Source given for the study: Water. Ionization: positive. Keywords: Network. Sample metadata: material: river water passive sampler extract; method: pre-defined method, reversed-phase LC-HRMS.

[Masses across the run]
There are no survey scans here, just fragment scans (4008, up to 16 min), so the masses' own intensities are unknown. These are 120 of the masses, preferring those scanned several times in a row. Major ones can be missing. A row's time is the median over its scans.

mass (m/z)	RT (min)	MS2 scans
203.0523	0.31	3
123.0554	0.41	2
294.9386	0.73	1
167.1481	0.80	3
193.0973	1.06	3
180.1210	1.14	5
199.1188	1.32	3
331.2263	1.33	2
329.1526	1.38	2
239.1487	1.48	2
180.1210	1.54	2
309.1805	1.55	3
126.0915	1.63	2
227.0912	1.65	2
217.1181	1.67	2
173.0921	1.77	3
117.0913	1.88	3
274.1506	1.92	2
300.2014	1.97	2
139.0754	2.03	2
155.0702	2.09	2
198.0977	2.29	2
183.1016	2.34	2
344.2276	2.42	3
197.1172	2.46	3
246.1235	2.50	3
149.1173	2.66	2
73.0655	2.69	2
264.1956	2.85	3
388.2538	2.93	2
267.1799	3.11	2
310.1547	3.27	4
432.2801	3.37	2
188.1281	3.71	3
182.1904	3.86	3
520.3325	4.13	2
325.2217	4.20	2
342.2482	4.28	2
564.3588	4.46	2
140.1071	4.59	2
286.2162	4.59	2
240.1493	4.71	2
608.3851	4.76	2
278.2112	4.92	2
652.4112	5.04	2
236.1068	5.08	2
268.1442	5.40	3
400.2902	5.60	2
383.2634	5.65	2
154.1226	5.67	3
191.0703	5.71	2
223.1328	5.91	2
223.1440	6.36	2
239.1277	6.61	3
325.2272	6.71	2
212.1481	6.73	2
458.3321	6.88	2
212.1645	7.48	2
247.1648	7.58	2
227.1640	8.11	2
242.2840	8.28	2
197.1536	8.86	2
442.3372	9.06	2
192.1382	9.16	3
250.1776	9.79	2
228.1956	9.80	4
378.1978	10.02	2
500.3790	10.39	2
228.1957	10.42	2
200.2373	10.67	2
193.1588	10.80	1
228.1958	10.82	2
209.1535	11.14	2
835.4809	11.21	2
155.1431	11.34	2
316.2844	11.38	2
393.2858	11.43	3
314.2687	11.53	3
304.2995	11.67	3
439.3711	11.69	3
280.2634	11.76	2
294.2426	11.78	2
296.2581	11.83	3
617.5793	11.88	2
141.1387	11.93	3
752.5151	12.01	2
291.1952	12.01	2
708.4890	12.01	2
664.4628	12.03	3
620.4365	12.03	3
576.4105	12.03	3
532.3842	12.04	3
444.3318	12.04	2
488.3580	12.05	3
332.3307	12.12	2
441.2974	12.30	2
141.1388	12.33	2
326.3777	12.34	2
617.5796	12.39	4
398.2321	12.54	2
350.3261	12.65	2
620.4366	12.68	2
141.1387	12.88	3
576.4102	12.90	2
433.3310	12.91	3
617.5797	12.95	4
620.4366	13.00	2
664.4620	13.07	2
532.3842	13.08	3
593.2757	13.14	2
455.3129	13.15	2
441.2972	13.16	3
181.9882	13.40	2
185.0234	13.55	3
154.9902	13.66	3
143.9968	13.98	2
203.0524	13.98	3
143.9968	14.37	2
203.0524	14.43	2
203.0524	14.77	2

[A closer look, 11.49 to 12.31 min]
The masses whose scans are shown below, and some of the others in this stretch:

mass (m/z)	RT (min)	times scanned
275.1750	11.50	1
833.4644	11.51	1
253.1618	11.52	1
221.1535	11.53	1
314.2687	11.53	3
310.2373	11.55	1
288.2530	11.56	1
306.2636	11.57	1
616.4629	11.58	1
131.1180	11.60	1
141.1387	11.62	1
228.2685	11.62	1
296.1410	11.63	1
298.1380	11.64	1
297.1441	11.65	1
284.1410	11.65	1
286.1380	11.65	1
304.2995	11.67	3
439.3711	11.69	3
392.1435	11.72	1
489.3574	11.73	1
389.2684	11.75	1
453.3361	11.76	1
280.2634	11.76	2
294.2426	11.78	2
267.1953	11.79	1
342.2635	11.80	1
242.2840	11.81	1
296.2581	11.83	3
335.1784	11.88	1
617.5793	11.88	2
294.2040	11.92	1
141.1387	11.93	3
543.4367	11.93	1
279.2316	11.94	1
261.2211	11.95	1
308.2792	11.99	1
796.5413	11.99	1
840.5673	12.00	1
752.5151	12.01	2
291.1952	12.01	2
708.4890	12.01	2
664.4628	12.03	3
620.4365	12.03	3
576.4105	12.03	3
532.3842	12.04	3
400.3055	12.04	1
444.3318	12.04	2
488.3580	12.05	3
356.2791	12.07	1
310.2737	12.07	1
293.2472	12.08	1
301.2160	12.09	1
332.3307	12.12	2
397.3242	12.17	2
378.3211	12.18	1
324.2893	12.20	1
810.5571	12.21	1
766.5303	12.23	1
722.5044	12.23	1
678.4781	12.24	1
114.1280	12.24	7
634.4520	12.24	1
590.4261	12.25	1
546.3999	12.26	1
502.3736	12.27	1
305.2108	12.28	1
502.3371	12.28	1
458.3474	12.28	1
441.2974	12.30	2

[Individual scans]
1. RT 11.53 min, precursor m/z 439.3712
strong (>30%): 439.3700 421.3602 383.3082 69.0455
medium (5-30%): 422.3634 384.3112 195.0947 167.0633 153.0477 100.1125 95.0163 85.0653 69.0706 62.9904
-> Small ions: 100.1125 C6H14N+, 85.0653 C5H9O+.

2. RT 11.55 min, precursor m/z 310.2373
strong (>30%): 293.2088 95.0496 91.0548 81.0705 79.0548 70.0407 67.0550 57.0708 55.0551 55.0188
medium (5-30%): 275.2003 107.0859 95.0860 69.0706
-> Composition C18H32NO3+; not identified further.
Peaks: 275.2003 C18H27O2+ | 107.0859 C8H11+ | 95.0860 C7H11+ | 95.0496 C6H7O+ | 91.0548 C7H7+ | 81.0705 C6H9+ | 79.0548 C6H7+ | 69.0706 C5H9+ | 67.0550 C5H7+ | 57.0708 C4H9+ | 55.0551 C4H7+ | 55.0188 C3H3O+

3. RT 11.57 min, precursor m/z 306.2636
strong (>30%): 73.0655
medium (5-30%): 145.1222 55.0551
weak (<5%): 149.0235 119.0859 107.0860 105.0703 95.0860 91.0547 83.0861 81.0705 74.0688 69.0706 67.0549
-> Composition C16H36NO4+; not identified further.
Peaks: 145.1222 C8H17O2+ | 81.0705 C6H9+ | 73.0655 C4H9O+ | 55.0551 C4H7+
Ranked candidates for C16H32O4 [M+NH4]+: 0.34 1,6,11,16-tetraoxacycloicosane, C1CCOCCCCOCCCCOCCCCOC1 | 0.66 none of these

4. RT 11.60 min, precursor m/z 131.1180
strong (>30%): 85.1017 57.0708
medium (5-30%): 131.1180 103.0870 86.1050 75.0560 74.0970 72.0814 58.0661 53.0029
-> C6H15N2O+; most likely C6H14N2O as [M+H]+. No structure assigned.
Peaks: 131.1180 precursor | 103.0870 C4H11N2O+ | 75.0560 C2H7N2O+ | 74.0970 C4H12N+ | 72.0814 C4H10N+ | 58.0661 C3H8N+ | 57.0708 C4H9+ | 53.0029 C3HO+
Ranked candidates for C6H14N2O [M+H]+: 0.31 N-butyl-N-ethylnitrous amide, CCCCN(CC)N=O | 0.69 none of these

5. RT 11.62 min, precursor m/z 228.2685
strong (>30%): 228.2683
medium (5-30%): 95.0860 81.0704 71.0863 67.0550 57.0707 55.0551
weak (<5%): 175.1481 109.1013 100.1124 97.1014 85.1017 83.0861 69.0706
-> Composition C15H34N+; not identified further.
Peaks: 228.2683 precursor | 97.1014 C7H13+ | 85.1017 C6H13+ | 83.0861 C6H11+ | 71.0863 C5H11+ | 69.0706 C5H9+ | 57.0707 C4H9+ | 55.0551 C4H7+

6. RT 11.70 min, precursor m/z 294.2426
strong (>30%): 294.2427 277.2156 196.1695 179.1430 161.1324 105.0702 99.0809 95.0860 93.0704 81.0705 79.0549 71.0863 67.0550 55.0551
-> Composition C18H32NO2+; not identified further.
Peaks: 294.2427 precursor | 196.1695 C12H22NO+ | 179.1430 C12H19O+ | 161.1324 C12H17+ | 105.0702 C8H9+ | 99.0809 C6H11O+ | 95.0860 C7H11+ | 93.0704 C7H9+ | 81.0705 C6H9+ | 79.0549 C6H7+ | 71.0863 C5H11+ | 67.0550 C5H7+ | 55.0551 C4H7+

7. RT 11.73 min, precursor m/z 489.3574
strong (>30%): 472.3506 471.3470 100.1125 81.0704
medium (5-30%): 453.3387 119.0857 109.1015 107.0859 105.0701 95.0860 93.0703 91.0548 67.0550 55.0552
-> Composition C30H49O5+; not identified further.
Peaks: 471.3470 C30H47O4+ | 453.3387 C30H45O3+ | 119.0857 C9H11+ | 109.1015 C8H13+ | 107.0859 C8H11+ | 105.0701 C8H9+ | 95.0860 C7H11+ | 93.0703 C7H9+ | 91.0548 C7H7+ | 81.0704 C6H9+ | 67.0550 C5H7+ | 55.0552 C4H7+

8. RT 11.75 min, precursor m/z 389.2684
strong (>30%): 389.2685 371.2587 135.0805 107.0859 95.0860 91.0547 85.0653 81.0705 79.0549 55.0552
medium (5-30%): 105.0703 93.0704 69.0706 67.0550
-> Composition C24H37O4+; not identified further.
Peaks: 389.2685 precursor | 371.2587 C24H35O3+ | 135.0805 C9H11O+ | 107.0859 C8H11+ | 105.0703 C8H9+ | 95.0860 C7H11+ | 93.0704 C7H9+ | 91.0547 C7H7+ | 85.0653 C5H9O+ | 81.0705 C6H9+ | 79.0549 C6H7+ | 69.0706 C5H9+ | 67.0550 C5H7+ | 55.0552 C4H7+

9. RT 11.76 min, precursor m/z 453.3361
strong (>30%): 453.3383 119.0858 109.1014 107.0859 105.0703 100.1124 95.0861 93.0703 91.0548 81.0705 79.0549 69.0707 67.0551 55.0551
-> Composition C30H45O3+; not identified further.
Peaks: 453.3383 precursor | 119.0858 C9H11+ | 109.1014 C8H13+ | 107.0859 C8H11+ | 105.0703 C8H9+ | 95.0861 C7H11+ | 93.0703 C7H9+ | 91.0548 C7H7+ | 81.0705 C6H9+ | 79.0549 C6H7+ | 69.0707 C5H9+ | 67.0551 C5H7+ | 55.0551 C4H7+

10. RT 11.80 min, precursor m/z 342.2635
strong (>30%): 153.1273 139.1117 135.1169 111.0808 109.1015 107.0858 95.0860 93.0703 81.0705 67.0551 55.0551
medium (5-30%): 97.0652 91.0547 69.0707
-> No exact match. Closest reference: 14-hydroxy-14-(hydroxymethyl)-5,9-dimethyltetracyclo[11.2.1.0,.0,]hexadecane-5-carboxylic acid, CC1(C(=O)O)CCCC2(C)C3CCC4CC3(CCC12)CC4(O)CO ([M+NH4]+ 354.2639), shifted by -12.0000 (-C). So [M+NH4]+ of C19H32O4. The scaffold is a hypothesis.
Peaks: 135.1169 C10H15+ | 111.0808 C7H11O+ | 109.1015 C8H13+ | 107.0858 C8H11+ | 97.0652 C6H9O+ | 95.0860 C7H11+ | 93.0703 C7H9+ | 91.0547 C7H7+ | 81.0705 C6H9+ | 69.0707 C5H9+ | 67.0551 C5H7+ | 55.0551 C4H7+

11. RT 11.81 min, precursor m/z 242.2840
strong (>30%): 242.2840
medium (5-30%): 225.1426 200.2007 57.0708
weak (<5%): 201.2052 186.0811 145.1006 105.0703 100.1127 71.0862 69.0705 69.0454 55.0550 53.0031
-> Composition C16H36N+; not identified further.
Peaks: 242.2840 precursor | 71.0862 C5H11+ | 69.0705 C5H9+ | 57.0708 C4H9+ | 55.0550 C4H7+

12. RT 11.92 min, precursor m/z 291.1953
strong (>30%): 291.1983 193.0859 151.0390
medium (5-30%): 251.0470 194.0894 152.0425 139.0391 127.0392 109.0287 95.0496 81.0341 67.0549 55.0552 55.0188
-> Composition C18H27O3+; not identified further.
Peaks: 291.1983 precursor | 193.0859 C11H13O3+ | 151.0390 C8H7O3+ | 139.0391 C7H7O3+ | 127.0392 C6H7O3+ | 109.0287 C6H5O2+ | 95.0496 C6H7O+ | 81.0341 C5H5O+ | 67.0549 C5H7+ | 55.0552 C4H7+ | 55.0188 C3H3O+

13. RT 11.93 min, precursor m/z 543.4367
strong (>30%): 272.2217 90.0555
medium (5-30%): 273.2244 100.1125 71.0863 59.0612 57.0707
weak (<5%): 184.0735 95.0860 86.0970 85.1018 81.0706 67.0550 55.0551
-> Composition C30H59N2O6+; not identified further. Class: Carboxylic acids and derivatives.
Peaks: 272.2217 C15H30NO3+ | 100.1125 C6H14N+ | 90.0555 C3H8NO2+ | 71.0863 C5H11+ | 67.0550 C5H7+ | 59.0612 C2H7N2+ | 57.0707 C4H9+

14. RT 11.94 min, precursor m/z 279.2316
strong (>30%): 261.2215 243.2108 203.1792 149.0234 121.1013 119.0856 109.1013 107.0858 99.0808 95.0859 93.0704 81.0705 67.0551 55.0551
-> Composition C18H31O2+; not identified further. Class: Fatty Acyls.
Peaks: 261.2215 C18H29O+ | 243.2108 C18H27+ | 203.1792 C15H23+ | 121.1013 C9H13+ | 119.0856 C9H11+ | 109.1013 C8H13+ | 107.0858 C8H11+ | 99.0808 C6H11O+ | 95.0859 C7H11+ | 93.0704 C7H9+ | 81.0705 C6H9+ | 67.0551 C5H7+ | 55.0551 C4H7+

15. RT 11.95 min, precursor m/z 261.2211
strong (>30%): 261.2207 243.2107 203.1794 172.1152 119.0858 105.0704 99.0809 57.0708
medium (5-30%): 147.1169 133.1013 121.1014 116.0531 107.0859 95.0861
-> Composition C18H29O+; not identified further.
Peaks: 261.2207 precursor | 243.2107 C18H27+ | 203.1794 C15H23+ | 147.1169 C11H15+ | 133.1013 C10H13+ | 121.1014 C9H13+ | 119.0858 C9H11+ | 107.0859 C8H11+ | 105.0704 C8H9+ | 99.0809 C6H11O+ | 95.0861 C7H11+ | 57.0708 C4H9+

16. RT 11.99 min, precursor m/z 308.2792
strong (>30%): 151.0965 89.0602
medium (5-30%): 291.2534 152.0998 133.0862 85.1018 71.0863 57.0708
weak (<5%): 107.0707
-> C16H38NO4+; most likely C16H34O4 as [M+NH4]+. No structure assigned. Class: Organooxygen compounds.
Peaks: 291.2534 C16H35O4+ | 151.0965 C6H15O4+ | 107.0707 C4H11O3+ | 85.1018 C6H13+ | 71.0863 C5H11+ | 57.0708 C4H9+
Ranked candidates for C16H34O4 [M+NH4]+: 0.49 2-[2-(2-decoxyethoxy)ethoxy]ethanol, CCCCCCCCCCOCCOCCOCCO | 0.14 2-[2-[2-(8-methylnonoxy)ethoxy]ethoxy]ethanol, CC(C)CCCCCCCOCCOCCOCCO | 0.06 2-[2-[2-(3-methylnonoxy)ethoxy]ethoxy]ethanol, CCCCCCC(C)CCOCCOCCOCCO | 0.04 2-[2-[2-(7-methylnonoxy)ethoxy]ethoxy]ethanol, CCC(C)CCCCCCOCCOCCOCCO | 0.27 none of these

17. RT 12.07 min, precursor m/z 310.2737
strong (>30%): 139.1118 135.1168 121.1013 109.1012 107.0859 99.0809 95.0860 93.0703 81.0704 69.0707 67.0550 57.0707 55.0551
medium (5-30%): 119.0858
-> C19H36NO2+; most likely C19H32O2 as [M+NH4]+. No structure assigned.
Peaks: 139.1118 C9H15O+ | 135.1168 C10H15+ | 121.1013 C9H13+ | 119.0858 C9H11+ | 109.1012 C8H13+ | 107.0859 C8H11+ | 99.0809 C6H11O+ | 95.0860 C7H11+ | 93.0703 C7H9+ | 81.0704 C6H9+ | 69.0707 C5H9+ | 67.0550 C5H7+ | 57.0707 C4H9+ | 55.0551 C4H7+

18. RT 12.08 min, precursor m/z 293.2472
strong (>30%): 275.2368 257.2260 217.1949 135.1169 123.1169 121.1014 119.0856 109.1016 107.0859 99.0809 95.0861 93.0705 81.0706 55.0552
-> Comes out with scan 17, and the two masses fit one molecule, C19H32O2, as [M+NH4]+ there and [M+H]+ here. That would make the ion C19H33O2+.
Peaks: 275.2368 C19H31O+ | 217.1949 C16H25+ | 135.1169 C10H15+ | 123.1169 C9H15+ | 121.1014 C9H13+ | 119.0856 C9H11+ | 109.1016 C8H13+ | 107.0859 C8H11+ | 99.0809 C6H11O+ | 95.0861 C7H11+ | 93.0705 C7H9+ | 81.0706 C6H9+ | 55.0552 C4H7+

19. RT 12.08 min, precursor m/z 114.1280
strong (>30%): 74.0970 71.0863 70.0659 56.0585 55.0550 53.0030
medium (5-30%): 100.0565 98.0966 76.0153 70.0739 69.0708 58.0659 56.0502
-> Ion formula probably C7H16N+.
Peaks: 98.0966 C6H12N+ | 74.0970 C4H12N+ | 71.0863 C5H11+ | 70.0659 C4H8N+ | 69.0708 C5H9+ | 56.0502 C3H6N+ | 55.0550 C4H7+

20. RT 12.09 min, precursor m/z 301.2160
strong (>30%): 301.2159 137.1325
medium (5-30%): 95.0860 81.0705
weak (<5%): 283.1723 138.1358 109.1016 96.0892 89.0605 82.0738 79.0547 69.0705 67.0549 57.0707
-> C20H29O2+; most likely C20H28O2 as [M+H]+. No structure assigned. Class: Prenol lipids.
Peaks: 301.2159 precursor | 137.1325 C10H17+ | 109.1016 C8H13+ | 95.0860 C7H11+ | 81.0705 C6H9+ | 69.0705 C5H9+ | 67.0549 C5H7+ | 57.0707 C4H9+

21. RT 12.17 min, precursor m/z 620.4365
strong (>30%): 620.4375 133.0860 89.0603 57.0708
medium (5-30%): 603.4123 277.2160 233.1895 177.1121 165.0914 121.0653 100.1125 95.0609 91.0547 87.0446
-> C32H62NO10+; most likely C32H58O10 as [M+NH4]+. No structure assigned.
Peaks: 620.4375 precursor | 603.4123 C32H59O10+ | 277.2160 C18H29O2+ | 177.1121 C8H17O4+ | 165.0914 C10H13O2+ | 133.0860 C6H13O3+ | 121.0653 C8H9O+ | 91.0547 C7H7+ | 89.0603 C4H9O2+ | 87.0446 C4H7O2+ | 57.0708 C4H9+
Ranked candidates for C32H58O10 [M+NH4]+: 0.20 Igepal CA, CC(C)(C)CC(C)(C)c1ccc(OCCOCCOCCOCCOCCOCCOCCOCCOCCO)cc1 | 0.16 CCCCCCCCc1ccc(OCCOCCOCCOCCOCCOCCOCCOCCOCCO)cc1 | 0.64 none of these

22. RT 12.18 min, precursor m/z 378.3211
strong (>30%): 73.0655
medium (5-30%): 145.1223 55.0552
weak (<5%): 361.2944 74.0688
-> Composition C20H44NO5+; not identified further.
Peaks: 145.1223 C8H17O2+ | 73.0655 C4H9O+ | 55.0552 C4H7+
Ranked candidates: 0.49 1,6,11,16,21-pentaoxacyclopentacosane, C1CCOCCCCOCCCCOCCCCOCCCCOC1 as [M+NH4]+ | 0.06 4-[4-[4-[4-(4-aminobutoxy)butoxy]butoxy]butoxy]butan-1-ol, NCCCCOCCCCOCCCCOCCCCOCCCCO as [M+H]+ | 0.45 none of these

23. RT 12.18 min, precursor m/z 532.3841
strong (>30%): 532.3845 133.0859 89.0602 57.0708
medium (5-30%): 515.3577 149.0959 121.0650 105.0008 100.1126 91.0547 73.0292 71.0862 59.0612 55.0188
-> Ion formula probably C28H54NO8+.
Peaks: 532.3845 precursor | 515.3577 C28H51O8+ | 149.0959 C10H13O+ | 121.0650 C8H9O+ | 91.0547 C7H7+ | 73.0292 C3H5O2+ | 71.0862 C5H11+ | 57.0708 C4H9+ | 55.0188 C3H3O+

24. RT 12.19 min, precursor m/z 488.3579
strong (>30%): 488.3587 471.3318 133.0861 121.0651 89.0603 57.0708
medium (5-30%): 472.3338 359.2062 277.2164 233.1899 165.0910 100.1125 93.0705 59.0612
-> Composition C26H50NO7+; not identified further. Class: Benzene and substituted derivatives.
Peaks: 488.3587 precursor | 471.3318 C26H47O7+ | 233.1899 C16H25O+ | 165.0910 C10H13O2+ | 121.0651 C8H9O+ | 93.0705 C7H9+ | 57.0708 C4H9+

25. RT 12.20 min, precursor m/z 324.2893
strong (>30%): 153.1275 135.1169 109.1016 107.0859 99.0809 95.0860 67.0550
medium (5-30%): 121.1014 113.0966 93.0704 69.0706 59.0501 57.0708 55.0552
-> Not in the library, but it fragments like rosiptor (C=C1CCC2C(CN)C(C3(C)CCC(O)CC3CO)CCC12C) offset by +2.0157 = +H2. Ion C20H38NO2+, neutral C20H37NO2. Treat the relationship as a lead only.
Peaks: 135.1169 C10H15+ | 121.1014 C9H13+ | 109.1016 C8H13+ | 107.0859 C8H11+ | 99.0809 C6H11O+ | 95.0860 C7H11+ | 93.0704 C7H9+ | 69.0706 C5H9+ | 67.0550 C5H7+ | 59.0501 C3H7O+ | 57.0708 C4H9+ | 55.0552 C4H7+

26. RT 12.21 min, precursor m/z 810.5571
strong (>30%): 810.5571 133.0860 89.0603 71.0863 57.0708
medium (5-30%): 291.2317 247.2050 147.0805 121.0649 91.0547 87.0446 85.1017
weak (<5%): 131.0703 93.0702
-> C41H80NO14+; most likely C41H76O14 as [M+NH4]+. No structure assigned. Class: Phenol ethers.
Peaks: 810.5571 precursor | 291.2317 C19H31O2+ | 147.0805 C10H11O+ | 133.0860 C6H13O3+ | 131.0703 C6H11O3+ | 121.0649 C8H9O+ | 93.0702 C7H9+ | 91.0547 C7H7+ | 89.0603 C4H9O2+ | 87.0446 C4H7O2+ | 85.1017 C6H13+ | 71.0863 C5H11+ | 57.0708 C4H9+
Ranked candidates for C41H76O14 [M+NH4]+: 0.46 CCCCCCCCCc1ccc(OCCOCCOCCOCCOCCOCCOCCOCCOCCOCCOCCOCCOCCO)cc1 | 0.07 CCCCCCC(C)(C)c1ccc(OCCOCCOCCOCCOCCOCCOCCOCCOCCOCCOCCOCCOCCO)cc1 | 0.05 CCC(C)CCC(CC)c1ccc(OCCOCCOCCOCCOCCOCCOCCOCCOCCOCCOCCOCCOCCO)cc1 | 0.04 CCCCCC(C)(CC)c1ccc(OCCOCCOCCOCCOCCOCCOCCOCCOCCOCCOCCOCCOCCO)cc1 | 0.38 none of these

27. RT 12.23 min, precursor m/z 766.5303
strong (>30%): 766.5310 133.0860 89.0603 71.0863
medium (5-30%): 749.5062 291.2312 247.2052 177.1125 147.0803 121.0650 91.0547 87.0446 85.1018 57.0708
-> Tentatively CCCCCCCCCc1ccc(OCCOCCOCCOCCOCCOCCOCCOCCOCCOCCOCCOCCO)cc1 or a related isomer (C39H72O13, [M+NH4]+).
Peaks: 766.5310 precursor | 749.5062 C39H73O13+ | 247.2052 C17H27O+ | 177.1125 C8H17O4+ | 147.0803 C10H11O+ | 133.0860 C6H13O3+ | 121.0650 C8H9O+ | 91.0547 C7H7+ | 89.0603 C4H9O2+ | 87.0446 C4H7O2+ | 85.1018 C6H13+ | 71.0863 C5H11+ | 57.0708 C4H9+
Ranked candidates for C39H72O13 [M+NH4]+: 0.33 CCCCCCCCCc1ccc(OCCOCCOCCOCCOCCOCCOCCOCCOCCOCCOCCOCCO)cc1 | 0.04 CCCCCCC(C)(C)c1ccc(OCCOCCOCCOCCOCCOCCOCCOCCOCCOCCOCCOCCO)cc1 | 0.63 none of these

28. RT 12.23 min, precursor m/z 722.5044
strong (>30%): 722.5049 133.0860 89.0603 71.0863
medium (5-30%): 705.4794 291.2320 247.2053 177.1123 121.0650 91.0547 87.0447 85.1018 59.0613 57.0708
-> Tentatively CCCCCCCCCc1ccc(OCCOCCOCCOCCOCCOCCOCCOCCOCCOCCOCCO)cc1 or a related isomer (C37H68O12, [M+NH4]+). Class: Phenol ethers.
Peaks: 722.5049 precursor | 705.4794 C37H69O12+ | 291.2320 C19H31O2+ | 247.2053 C17H27O+ | 177.1123 C8H17O4+ | 133.0860 C6H13O3+ | 121.0650 C8H9O+ | 91.0547 C7H7+ | 89.0603 C4H9O2+ | 87.0447 C4H7O2+ | 85.1018 C6H13+ | 71.0863 C5H11+ | 57.0708 C4H9+
Ranked candidates for C37H68O12 [M+NH4]+: 0.37 CCCCCCCCCc1ccc(OCCOCCOCCOCCOCCOCCOCCOCCOCCOCCOCCO)cc1 | 0.11 CCCCCCC(C)(C)c1ccc(OCCOCCOCCOCCOCCOCCOCCOCCOCCOCCOCCO)cc1 | 0.06 CCC(C)CCC(CC)c1ccc(OCCOCCOCCOCCOCCOCCOCCOCCOCCOCCOCCO)cc1 | 0.46 none of these

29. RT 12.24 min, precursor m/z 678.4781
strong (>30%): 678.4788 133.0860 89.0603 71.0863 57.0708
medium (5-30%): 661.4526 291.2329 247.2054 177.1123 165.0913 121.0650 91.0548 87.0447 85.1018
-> C35H68NO11+; most likely C35H64O11 as [M+NH4]+. No structure assigned.
Peaks: 678.4788 precursor | 661.4526 C35H65O11+ | 291.2329 C19H31O2+ | 247.2054 C17H27O+ | 177.1123 C8H17O4+ | 165.0913 C10H13O2+ | 133.0860 C6H13O3+ | 121.0650 C8H9O+ | 91.0548 C7H7+ | 89.0603 C4H9O2+ | 87.0447 C4H7O2+ | 85.1018 C6H13+ | 71.0863 C5H11+ | 57.0708 C4H9+
Ranked candidates for C35H64O11 [M+NH4]+: 0.29 CCCCCCCCCc1ccc(OCCOCCOCCOCCOCCOCCOCCOCCOCCOCCO)cc1 | 0.14 CCCCCCC(C)(C)c1ccc(OCCOCCOCCOCCOCCOCCOCCOCCOCCOCCO)cc1 | 0.06 CC(C)C(C)CC(C)(C)c1ccc(OCCOCCOCCOCCOCCOCCOCCOCCOCCOCCO)cc1 | 0.03 CC(C)CCCCCCc1ccc(OCCOCCOCCOCCOCCOCCOCCOCCOCCOCCO)cc1 | 0.48 none of these

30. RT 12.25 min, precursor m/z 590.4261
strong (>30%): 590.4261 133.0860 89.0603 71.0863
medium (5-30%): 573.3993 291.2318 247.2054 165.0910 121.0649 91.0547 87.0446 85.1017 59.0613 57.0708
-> Tentatively CCCCCCCCCc1ccc(OCCOCCOCCOCCOCCOCCOCCOCCO)cc1 or a related isomer (C31H56O9, [M+NH4]+). Class: Phenol ethers.
Peaks: 590.4261 precursor | 291.2318 C19H31O2+ | 247.2054 C17H27O+ | 165.0910 C10H13O2+ | 121.0649 C8H9O+ | 91.0547 C7H7+ | 87.0446 C4H7O2+ | 85.1017 C6H13+ | 71.0863 C5H11+ | 57.0708 C4H9+
Ranked candidates for C31H56O9 [M+NH4]+: 0.42 CCCCCCCCCc1ccc(OCCOCCOCCOCCOCCOCCOCCOCCO)cc1 | 0.07 CCCCCCC(C)(C)c1ccc(OCCOCCOCCOCCOCCOCCOCCOCCO)cc1 | 0.03 CCC(C)CCC(CC)c1ccc(OCCOCCOCCOCCOCCOCCOCCOCCO)cc1 | 0.48 none of these

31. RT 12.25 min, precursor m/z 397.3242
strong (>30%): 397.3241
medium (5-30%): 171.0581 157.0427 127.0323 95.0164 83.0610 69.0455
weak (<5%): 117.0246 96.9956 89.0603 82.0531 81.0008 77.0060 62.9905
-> Small ions: 89.0603 C4H9O2+, 83.0610 C4H7N2+.

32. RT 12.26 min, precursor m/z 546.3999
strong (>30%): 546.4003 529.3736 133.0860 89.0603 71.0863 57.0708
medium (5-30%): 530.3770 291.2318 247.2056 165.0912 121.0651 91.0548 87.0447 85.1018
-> Tentatively CCCCCCCCCc1ccc(OCCOCCOCCOCCOCCOCCOCCO)cc1 (C29H52O8, [M+NH4]+). Class: Phenol ethers.
Peaks: 546.4003 precursor | 529.3736 C29H53O8+ | 291.2318 C19H31O2+ | 247.2056 C17H27O+ | 165.0912 C10H13O2+ | 121.0651 C8H9O+ | 91.0548 C7H7+ | 87.0447 C4H7O2+ | 85.1018 C6H13+ | 71.0863 C5H11+ | 57.0708 C4H9+
Ranked candidates for C29H52O8 [M+NH4]+: 0.55 CCCCCCCCCc1ccc(OCCOCCOCCOCCOCCOCCOCCO)cc1 | 0.09 CCCCCCC(C)(C)c1ccc(OCCOCCOCCOCCOCCOCCOCCO)cc1 | 0.04 CCC(C)CCC(CC)c1ccc(OCCOCCOCCOCCOCCOCCOCCO)cc1 | 0.32 none of these

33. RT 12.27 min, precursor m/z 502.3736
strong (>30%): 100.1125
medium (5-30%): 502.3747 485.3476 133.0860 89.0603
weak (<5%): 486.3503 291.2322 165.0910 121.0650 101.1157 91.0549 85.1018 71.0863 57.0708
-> Precursor ion composition C27H52NO7+; no structure assigned.
Peaks: 502.3747 precursor | 485.3476 C27H49O7+ | 121.0650 C8H9O+ | 71.0863 C5H11+

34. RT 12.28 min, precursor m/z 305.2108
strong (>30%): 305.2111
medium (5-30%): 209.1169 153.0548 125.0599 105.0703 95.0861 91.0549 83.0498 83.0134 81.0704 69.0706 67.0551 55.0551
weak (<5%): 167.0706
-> C19H29O3+; most likely C19H28O3 as [M+H]+. No structure assigned.
Peaks: 305.2111 precursor | 209.1169 C12H17O3+ | 167.0706 C9H11O3+ | 153.0548 C8H9O3+ | 125.0599 C7H9O2+ | 105.0703 C8H9+ | 95.0861 C7H11+ | 91.0549 C7H7+ | 83.0498 C5H7O+ | 83.0134 C4H3O2+ | 81.0704 C6H9+ | 69.0706 C5H9+ | 67.0551 C5H7+ | 55.0551 C4H7+

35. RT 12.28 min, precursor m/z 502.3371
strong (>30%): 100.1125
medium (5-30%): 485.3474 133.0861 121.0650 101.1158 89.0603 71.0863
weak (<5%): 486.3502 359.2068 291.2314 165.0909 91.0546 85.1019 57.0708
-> Tentative formulas, best first: C26H48NO8+, score 0.71. If C26H48NO8+: fragments: 133.0861 C6H13O3+, 121.0650 C8H9O+, 89.0603 C4H9O2+, 71.0863 C5H11+, 57.0708 C4H9+.

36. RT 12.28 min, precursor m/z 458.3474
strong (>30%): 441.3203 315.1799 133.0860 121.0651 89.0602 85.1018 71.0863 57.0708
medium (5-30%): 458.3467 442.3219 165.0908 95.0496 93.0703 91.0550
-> Tentatively CCCCCCC(C)(C)c1ccc(OCCOCCOCCOCCOCCO)cc1 or a related isomer (C25H44O6, [M+NH4]+). Class: Benzene and substituted derivatives.
Peaks: 458.3467 precursor | 165.0908 C10H13O2+ | 121.0651 C8H9O+ | 95.0496 C6H7O+ | 93.0703 C7H9+ | 91.0550 C7H7+ | 85.1018 C6H13+ | 71.0863 C5H11+ | 57.0708 C4H9+
Ranked candidates for C25H44O6 [M+NH4]+: 0.40 CCCCCCC(C)(C)c1ccc(OCCOCCOCCOCCOCCO)cc1 | 0.12 CCCCCCCCCc1ccc(OCCOCCOCCOCCOCCO)cc1 | 0.03 CCC(C)CCC(CC)c1ccc(OCCOCCOCCOCCOCCO)cc1 | 0.45 none of these

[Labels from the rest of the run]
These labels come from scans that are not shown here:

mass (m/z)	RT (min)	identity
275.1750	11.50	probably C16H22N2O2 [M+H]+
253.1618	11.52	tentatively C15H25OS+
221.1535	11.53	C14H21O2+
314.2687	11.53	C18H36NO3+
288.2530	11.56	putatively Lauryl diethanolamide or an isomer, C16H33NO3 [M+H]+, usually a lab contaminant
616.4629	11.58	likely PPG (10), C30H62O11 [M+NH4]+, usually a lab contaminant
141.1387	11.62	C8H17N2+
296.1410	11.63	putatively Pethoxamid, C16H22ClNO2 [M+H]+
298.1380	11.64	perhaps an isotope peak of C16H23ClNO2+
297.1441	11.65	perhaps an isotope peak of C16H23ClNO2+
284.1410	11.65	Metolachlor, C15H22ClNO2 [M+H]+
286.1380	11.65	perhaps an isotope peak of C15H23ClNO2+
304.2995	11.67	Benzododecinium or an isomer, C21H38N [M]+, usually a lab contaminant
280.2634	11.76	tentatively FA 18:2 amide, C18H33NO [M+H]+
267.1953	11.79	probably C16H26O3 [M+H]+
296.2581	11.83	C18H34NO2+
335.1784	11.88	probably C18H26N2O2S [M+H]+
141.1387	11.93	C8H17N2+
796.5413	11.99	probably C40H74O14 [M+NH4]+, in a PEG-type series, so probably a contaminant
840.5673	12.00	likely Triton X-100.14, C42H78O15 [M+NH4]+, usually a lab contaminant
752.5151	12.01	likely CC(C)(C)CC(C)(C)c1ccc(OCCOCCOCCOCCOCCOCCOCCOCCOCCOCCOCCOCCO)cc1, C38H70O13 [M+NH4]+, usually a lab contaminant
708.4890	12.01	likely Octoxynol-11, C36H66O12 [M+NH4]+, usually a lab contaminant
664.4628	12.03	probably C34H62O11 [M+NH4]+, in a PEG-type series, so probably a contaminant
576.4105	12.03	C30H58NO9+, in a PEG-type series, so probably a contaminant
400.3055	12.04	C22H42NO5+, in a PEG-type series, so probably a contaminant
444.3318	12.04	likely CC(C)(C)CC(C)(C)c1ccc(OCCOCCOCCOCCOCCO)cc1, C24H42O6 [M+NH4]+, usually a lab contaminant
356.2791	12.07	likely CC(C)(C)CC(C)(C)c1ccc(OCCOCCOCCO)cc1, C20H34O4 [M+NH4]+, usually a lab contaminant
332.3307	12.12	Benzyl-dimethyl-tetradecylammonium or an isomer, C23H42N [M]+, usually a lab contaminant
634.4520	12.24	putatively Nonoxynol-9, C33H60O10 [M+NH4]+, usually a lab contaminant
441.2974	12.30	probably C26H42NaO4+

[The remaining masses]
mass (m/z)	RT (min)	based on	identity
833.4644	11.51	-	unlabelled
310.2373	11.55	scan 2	C18H32NO3+
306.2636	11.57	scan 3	C16H36NO4+
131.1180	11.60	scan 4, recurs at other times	probably C6H14N2O [M+H]+ (perhaps background, or a peak's tail)
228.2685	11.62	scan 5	C15H34N+
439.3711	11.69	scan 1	unlabelled
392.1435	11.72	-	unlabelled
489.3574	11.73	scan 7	C30H49O5+
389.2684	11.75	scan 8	C24H37O4+
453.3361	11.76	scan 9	C30H45O3+
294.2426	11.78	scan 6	C18H32NO2+
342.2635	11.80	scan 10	probably C19H32O4 [M+NH4]+
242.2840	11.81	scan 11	C16H36N+
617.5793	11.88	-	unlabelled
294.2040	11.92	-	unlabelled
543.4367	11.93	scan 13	C30H59N2O6+
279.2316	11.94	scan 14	C18H31O2+
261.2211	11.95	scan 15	C18H29O+
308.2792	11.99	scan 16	probably C16H34O4 [M+NH4]+
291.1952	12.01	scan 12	C18H27O3+
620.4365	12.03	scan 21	probably C32H58O10 [M+NH4]+, in a PEG-type series, so probably a contaminant
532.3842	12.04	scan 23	tentatively C28H54NO8+, in a PEG-type series, so probably a contaminant
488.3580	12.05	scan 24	C26H50NO7+, in a PEG-type series, so probably a contaminant
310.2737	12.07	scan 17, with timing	probably [M+NH4]+ of the molecule that gives 293.2472 (C19H32O2)
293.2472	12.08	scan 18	probably C19H32O2 [M+H]+
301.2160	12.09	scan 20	probably C20H28O2 [M+H]+
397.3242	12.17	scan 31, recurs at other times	unlabelled (perhaps background, or a peak's tail)
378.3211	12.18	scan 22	C20H44NO5+
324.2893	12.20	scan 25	C20H38NO2+
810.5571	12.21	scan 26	probably C41H76O14 [M+NH4]+, in a PEG-type series, so probably a contaminant
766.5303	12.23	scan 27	tentatively CCCCCCCCCc1ccc(OCCOCCOCCOCCOCCOCCOCCOCCOCCOCCOCCOCCO)cc1 or an isomer, C39H72O13 [M+NH4]+, usually a lab contaminant
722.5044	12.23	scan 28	tentatively CCCCCCCCCc1ccc(OCCOCCOCCOCCOCCOCCOCCOCCOCCOCCOCCO)cc1 or an isomer, C37H68O12 [M+NH4]+, usually a lab contaminant
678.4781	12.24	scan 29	probably C35H64O11 [M+NH4]+, in a PEG-type series, so probably a contaminant
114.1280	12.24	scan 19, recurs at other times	tentatively C7H16N+ (perhaps background, or a peak's tail)
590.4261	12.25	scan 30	tentatively CCCCCCCCCc1ccc(OCCOCCOCCOCCOCCOCCOCCOCCO)cc1 or an isomer, C31H56O9 [M+NH4]+, usually a lab contaminant
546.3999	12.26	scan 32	tentatively CCCCCCCCCc1ccc(OCCOCCOCCOCCOCCOCCOCCO)cc1, C29H52O8 [M+NH4]+, usually a lab contaminant
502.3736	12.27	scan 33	C27H52NO7+, in a PEG-type series, so probably a contaminant
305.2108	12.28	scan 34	probably C19H28O3 [M+H]+
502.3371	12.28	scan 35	unlabelled
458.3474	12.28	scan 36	tentatively CCCCCCC(C)(C)c1ccc(OCCOCCOCCOCCOCCO)cc1 or an isomer, C25H44O6 [M+NH4]+, usually a lab contaminant

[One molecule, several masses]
- At 12.08 min, 2 masses probably come from one molecule, C19H32O2: 293.2472 [M+H]+ and 310.2737 [M+NH4]+.